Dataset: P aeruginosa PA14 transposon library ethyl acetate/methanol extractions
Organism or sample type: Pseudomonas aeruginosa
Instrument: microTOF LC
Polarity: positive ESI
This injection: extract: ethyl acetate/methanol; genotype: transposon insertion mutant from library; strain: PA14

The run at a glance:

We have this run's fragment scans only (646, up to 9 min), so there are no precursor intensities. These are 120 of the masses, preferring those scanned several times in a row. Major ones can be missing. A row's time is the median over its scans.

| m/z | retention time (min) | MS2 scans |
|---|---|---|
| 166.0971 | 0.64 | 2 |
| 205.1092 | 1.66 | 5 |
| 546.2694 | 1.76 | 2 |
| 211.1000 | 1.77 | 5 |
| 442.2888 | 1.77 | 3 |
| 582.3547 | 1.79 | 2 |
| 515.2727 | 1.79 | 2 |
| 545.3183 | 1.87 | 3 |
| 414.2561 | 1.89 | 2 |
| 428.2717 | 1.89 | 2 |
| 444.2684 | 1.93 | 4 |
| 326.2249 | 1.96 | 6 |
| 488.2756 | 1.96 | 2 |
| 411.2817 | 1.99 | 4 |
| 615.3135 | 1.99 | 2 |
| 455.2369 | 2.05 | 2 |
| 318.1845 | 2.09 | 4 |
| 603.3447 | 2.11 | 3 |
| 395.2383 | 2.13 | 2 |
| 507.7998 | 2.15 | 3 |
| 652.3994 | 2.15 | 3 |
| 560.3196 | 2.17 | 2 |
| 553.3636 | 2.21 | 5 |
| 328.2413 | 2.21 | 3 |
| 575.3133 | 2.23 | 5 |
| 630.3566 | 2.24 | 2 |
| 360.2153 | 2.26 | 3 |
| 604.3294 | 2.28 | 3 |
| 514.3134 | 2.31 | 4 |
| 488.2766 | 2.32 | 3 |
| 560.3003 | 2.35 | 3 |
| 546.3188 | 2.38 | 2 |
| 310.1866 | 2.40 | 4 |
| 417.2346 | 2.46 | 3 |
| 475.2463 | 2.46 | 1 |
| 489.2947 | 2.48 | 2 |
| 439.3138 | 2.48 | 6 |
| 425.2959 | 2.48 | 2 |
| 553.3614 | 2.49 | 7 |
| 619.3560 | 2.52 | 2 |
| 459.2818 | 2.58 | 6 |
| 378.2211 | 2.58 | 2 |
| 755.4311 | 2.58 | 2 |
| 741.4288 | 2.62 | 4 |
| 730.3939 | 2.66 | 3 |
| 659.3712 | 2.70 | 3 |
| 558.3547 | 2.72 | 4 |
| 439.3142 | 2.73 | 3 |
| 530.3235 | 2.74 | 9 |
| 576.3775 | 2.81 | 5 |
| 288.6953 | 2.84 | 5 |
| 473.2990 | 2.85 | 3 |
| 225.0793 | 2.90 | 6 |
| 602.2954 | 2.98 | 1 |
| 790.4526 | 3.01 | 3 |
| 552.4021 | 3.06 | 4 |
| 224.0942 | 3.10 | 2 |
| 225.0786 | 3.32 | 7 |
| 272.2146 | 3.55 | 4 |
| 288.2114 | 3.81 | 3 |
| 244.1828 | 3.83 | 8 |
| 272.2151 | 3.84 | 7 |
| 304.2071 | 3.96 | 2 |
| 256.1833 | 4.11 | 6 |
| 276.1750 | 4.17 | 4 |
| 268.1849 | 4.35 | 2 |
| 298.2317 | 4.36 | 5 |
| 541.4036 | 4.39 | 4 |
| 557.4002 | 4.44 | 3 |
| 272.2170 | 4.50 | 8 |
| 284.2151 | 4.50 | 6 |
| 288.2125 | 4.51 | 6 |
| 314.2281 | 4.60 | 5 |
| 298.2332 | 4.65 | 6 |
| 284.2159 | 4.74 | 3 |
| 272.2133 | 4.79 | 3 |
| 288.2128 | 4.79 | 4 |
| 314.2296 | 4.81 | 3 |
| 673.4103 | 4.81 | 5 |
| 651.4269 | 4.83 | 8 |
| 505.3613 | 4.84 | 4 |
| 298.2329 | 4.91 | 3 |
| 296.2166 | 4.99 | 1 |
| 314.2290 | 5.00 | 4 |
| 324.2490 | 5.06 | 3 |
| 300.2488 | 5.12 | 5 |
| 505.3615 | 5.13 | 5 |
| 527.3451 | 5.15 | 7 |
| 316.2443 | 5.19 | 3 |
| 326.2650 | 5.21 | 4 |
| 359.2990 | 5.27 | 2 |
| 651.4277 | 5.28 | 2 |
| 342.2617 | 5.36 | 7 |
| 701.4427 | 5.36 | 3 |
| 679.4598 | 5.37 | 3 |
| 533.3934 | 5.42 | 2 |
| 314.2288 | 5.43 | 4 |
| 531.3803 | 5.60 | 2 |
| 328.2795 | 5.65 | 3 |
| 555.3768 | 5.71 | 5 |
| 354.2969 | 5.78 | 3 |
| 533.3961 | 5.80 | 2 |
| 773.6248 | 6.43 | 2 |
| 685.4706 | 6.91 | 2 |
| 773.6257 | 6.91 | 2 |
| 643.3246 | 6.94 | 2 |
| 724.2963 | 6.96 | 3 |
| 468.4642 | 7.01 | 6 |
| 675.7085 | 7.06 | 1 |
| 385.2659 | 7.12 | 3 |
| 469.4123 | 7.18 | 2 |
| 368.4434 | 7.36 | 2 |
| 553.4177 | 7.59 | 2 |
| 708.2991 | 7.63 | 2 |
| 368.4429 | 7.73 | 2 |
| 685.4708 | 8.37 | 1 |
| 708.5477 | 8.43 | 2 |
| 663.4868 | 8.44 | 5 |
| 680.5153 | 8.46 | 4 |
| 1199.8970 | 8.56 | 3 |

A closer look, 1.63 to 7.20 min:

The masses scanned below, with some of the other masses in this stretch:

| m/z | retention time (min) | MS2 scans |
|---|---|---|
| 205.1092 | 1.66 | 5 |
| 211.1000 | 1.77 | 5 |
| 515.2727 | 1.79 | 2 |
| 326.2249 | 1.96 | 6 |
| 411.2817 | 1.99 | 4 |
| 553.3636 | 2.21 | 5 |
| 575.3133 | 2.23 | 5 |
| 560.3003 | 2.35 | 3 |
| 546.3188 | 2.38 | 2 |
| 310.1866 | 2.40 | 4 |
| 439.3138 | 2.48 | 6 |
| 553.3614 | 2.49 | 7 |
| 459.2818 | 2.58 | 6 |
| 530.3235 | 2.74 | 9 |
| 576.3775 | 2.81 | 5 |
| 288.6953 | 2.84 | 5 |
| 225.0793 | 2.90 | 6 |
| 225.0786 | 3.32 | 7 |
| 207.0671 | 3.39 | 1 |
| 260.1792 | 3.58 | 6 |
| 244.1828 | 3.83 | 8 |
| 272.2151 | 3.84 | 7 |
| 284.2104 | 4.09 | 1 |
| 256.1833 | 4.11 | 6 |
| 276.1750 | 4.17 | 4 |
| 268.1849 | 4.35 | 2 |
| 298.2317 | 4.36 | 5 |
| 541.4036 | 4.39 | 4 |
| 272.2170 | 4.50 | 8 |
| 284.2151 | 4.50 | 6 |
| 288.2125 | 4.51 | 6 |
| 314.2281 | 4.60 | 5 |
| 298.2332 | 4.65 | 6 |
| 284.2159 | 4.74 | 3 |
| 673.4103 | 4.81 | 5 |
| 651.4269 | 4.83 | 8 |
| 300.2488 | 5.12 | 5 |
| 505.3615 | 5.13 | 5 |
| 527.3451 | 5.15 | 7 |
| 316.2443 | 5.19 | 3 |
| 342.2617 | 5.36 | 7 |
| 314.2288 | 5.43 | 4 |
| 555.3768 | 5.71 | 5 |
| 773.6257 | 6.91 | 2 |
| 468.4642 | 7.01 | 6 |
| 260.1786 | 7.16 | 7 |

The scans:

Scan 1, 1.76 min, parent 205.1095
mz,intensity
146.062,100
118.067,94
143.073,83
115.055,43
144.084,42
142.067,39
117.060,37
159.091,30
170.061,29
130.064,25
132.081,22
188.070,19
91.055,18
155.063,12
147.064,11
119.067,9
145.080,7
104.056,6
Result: Probably not a sample metabolite as such: calcium adduct ion, CaC6H19N3O2+. (p = 0.71)

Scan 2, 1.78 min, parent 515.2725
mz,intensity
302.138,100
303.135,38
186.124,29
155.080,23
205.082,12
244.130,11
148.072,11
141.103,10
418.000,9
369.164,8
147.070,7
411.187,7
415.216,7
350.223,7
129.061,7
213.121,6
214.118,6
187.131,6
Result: Ion formula probably C27H39N4O4S+. A better scan would help confirm this. (p = 0.69).
Annotated peaks: 141.103 = C7H13N2O+; 147.070 = C4H11N4S+; 148.072 = C4H10N3O3+; 155.080 = C7H11N2O2+; 186.124 = C8H16N3O2+; 205.082 = C11H13N2S+; 213.121 = C10H17N2O3+; 214.118 = C9H16N3O3+; 244.130 = C10H18N3O4+; 302.138 = C17H20NO4+; 411.187 = C22H27N4O2S+
Chance of each structure for C27H38N4O4S [M+H]+: Cc1ncsc1-c1ccc(CNC(=O)C2CCCN2C(=O)C(NC(=O)OC(C)(C)C)C(C)(C)C)cc1, p=24%; not listed, p=76%

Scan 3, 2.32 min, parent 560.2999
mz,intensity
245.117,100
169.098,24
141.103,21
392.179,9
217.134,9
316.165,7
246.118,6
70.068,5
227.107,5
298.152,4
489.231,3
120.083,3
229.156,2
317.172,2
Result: Ion C24H42N5O10+, likely [M+H]+ of C24H41N5O10; structure open. A better scan would help confirm this. (p = 0.73).
Annotated peaks: 141.103 = C7H13N2O+; 169.098 = C8H13N2O2+; 217.134 = C13H17N2O+; 227.107 = C15H15O2+; 245.117 = C15H17O3+; 316.165 = C12H22N5O5+; 392.179 = C14H26N5O8+
Chance of each structure for C24H41N5O10 [M+H]+: CCC(C)C(NC(=O)C(CCC(=O)O)NC(=O)C(N)C(C)O)C(=O)N1CCCC1C(=O)NC(C(=O)O)C(C)O (in silico), p=9%; CC(C)CC(NC(=O)C(CCC(=O)O)NC(=O)C(N)C(C)O)C(=O)N1CCCC1C(=O)NC(C(=O)O)C(C)O (in silico), p=5%; not listed, p=86%

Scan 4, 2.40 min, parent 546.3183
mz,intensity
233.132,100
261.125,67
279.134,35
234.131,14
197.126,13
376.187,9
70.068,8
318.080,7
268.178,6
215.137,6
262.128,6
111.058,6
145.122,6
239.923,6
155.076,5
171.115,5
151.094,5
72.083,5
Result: Ion formula probably C29H44N3O7+. (p = 0.60).
Annotated peaks: 145.122 = C8H17O2+; 171.115 = C13H15+; 215.137 = C10H19N2O3+; 233.132 = C18H17+; 234.131 = C10H20NO5+; 279.134 = C14H19N2O4+; 376.187 = C19H26N3O5+

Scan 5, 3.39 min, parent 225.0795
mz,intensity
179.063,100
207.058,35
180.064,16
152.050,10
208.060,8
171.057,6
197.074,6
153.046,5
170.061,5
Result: Ion formula probably C12H9N4O+. Some main peaks are unassigned, so the spectrum may be mixed.

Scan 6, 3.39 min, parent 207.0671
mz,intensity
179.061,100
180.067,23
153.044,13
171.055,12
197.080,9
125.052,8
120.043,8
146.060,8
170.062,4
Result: Ion formula probably C12H7N4+. This ion alone may not settle the call.

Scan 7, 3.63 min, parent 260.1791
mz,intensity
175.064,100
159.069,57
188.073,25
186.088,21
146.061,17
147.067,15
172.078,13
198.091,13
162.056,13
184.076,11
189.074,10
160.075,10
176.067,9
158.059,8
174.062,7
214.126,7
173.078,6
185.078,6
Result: Ion formula probably C15H22N3O+. The call may need more than this one scan.

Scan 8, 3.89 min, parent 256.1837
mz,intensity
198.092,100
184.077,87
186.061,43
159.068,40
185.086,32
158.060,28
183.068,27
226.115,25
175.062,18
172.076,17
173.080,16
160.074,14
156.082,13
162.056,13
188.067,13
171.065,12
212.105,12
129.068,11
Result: Probably not a sample metabolite as such: calcium adduct ion, CaC12H28N2O+. A better scan would help confirm this. (p = 0.71)

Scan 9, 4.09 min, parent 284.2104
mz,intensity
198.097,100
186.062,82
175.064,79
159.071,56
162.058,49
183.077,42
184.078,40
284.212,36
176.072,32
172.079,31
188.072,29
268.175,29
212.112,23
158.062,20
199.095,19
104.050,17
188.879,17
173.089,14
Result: Probably not a sample metabolite as such: calcium adduct ion, CaC14H32N2O+. A better scan would help confirm this. (p = 0.79)

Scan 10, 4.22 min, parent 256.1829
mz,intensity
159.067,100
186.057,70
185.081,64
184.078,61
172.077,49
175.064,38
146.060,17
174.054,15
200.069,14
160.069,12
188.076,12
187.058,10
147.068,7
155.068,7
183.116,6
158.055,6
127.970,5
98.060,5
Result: Probably not a sample metabolite as such: calcium adduct ion, CaC12H28N2O+. A better scan would help confirm this. (p = 0.58)

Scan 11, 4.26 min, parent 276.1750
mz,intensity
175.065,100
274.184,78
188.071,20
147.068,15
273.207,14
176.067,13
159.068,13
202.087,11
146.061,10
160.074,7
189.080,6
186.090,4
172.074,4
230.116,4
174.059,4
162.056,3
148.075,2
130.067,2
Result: Probably not a sample metabolite as such: calcium adduct ion, CaC16H28O+. A better scan would help confirm this. (p = 0.59)

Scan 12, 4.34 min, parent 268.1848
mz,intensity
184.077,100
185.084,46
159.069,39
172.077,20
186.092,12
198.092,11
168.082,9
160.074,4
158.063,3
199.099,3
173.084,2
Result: Probably not a sample metabolite as such: calcium adduct ion, CaC13H28N2O+. (p = 0.77)

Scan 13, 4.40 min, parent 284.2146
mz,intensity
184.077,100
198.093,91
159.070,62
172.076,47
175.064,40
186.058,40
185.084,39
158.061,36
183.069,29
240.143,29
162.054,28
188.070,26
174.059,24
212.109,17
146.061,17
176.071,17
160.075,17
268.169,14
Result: Probably not a sample metabolite as such: calcium adduct ion, CaC14H32N2O+. (p = 0.91)

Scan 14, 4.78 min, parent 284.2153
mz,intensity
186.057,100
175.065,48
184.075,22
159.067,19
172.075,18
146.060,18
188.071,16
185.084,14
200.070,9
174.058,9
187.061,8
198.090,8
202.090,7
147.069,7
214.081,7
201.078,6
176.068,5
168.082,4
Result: Probably not a sample metabolite as such: calcium adduct ion, CaC14H32N2O+. (p = 0.84)

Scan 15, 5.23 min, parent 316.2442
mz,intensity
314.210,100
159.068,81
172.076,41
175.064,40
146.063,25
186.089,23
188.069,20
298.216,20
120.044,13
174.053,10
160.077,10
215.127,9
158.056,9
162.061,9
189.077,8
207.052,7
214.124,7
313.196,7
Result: Probably not a sample metabolite as such: calcium adduct ion, CaC15H36N2O2+. A better scan would help confirm this. (p = 0.59)

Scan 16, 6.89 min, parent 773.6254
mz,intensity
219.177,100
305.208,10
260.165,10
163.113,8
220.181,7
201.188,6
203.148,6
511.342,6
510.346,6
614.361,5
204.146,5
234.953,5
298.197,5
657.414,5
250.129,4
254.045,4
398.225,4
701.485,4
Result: Ion formula probably C55H81O2+. (p = 0.58).
Annotated peaks: 163.113 = C11H15O+; 219.177 = C15H23O+
Chance of each structure for C55H80O2 [M+H]+: Cc1c(C(C)(C)C)cc(Cc2c(C)c(Cc3cc(C(C)(C)C)c(O)c(C(C)(C)C)c3)c(C)c(Cc3cc(C(C)(C)C)c(O)c(C(C)(C)C)c3)c2C)cc1C(C)(C)C, p=44%; not listed, p=56%

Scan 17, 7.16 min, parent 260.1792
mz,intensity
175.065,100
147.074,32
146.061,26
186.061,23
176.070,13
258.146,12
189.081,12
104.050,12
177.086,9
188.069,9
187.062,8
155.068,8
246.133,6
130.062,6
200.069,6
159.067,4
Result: Probably not a sample metabolite as such: calcium adduct ion, CaC11H28N2O2+. (p = 0.64)

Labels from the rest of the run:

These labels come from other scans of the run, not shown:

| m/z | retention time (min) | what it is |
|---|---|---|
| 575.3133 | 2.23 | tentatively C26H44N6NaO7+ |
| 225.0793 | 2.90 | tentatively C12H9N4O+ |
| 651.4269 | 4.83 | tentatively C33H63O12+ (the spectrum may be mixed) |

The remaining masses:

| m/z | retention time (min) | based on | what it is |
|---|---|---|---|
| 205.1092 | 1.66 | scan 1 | probably a calcium adduct ion |
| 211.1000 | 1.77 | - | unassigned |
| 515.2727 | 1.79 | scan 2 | tentatively C27H39N4O4S+ |
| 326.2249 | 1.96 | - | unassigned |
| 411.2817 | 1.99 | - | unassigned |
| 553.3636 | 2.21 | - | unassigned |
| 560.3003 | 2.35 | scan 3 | probably C24H41N5O10 [M+H]+ |
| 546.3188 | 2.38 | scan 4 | tentatively C29H44N3O7+ |
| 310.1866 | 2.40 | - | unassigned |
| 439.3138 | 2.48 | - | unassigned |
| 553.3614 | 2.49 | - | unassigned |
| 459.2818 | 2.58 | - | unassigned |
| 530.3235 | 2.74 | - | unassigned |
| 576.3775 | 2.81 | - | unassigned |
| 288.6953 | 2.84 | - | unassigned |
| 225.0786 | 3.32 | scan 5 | tentatively C12H9N4O+ (the spectrum may be mixed) |
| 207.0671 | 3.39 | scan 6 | tentatively C12H7N4+ |
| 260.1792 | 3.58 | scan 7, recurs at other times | tentatively C15H22N3O+ (perhaps background, or a peak's tail) |
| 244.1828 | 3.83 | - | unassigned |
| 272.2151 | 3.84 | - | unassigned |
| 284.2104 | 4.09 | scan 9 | probably a calcium adduct ion |
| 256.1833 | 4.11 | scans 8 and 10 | probably a calcium adduct ion |
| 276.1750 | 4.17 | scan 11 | probably a calcium adduct ion |
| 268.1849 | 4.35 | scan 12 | probably a calcium adduct ion |
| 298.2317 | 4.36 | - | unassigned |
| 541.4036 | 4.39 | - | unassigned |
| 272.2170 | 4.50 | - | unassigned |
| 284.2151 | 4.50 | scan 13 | probably a calcium adduct ion |
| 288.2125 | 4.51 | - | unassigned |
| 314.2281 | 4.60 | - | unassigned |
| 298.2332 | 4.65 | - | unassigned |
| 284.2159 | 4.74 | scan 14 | probably a calcium adduct ion |
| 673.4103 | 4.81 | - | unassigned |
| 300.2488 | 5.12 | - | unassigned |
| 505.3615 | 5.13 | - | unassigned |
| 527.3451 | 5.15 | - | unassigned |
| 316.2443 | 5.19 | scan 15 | probably a calcium adduct ion |
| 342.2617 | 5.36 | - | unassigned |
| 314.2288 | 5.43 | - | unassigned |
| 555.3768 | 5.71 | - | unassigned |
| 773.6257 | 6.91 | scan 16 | tentatively C55H81O2+ |
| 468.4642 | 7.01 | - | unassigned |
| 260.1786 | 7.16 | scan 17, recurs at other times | probably a calcium adduct ion (perhaps background, or a peak's tail) |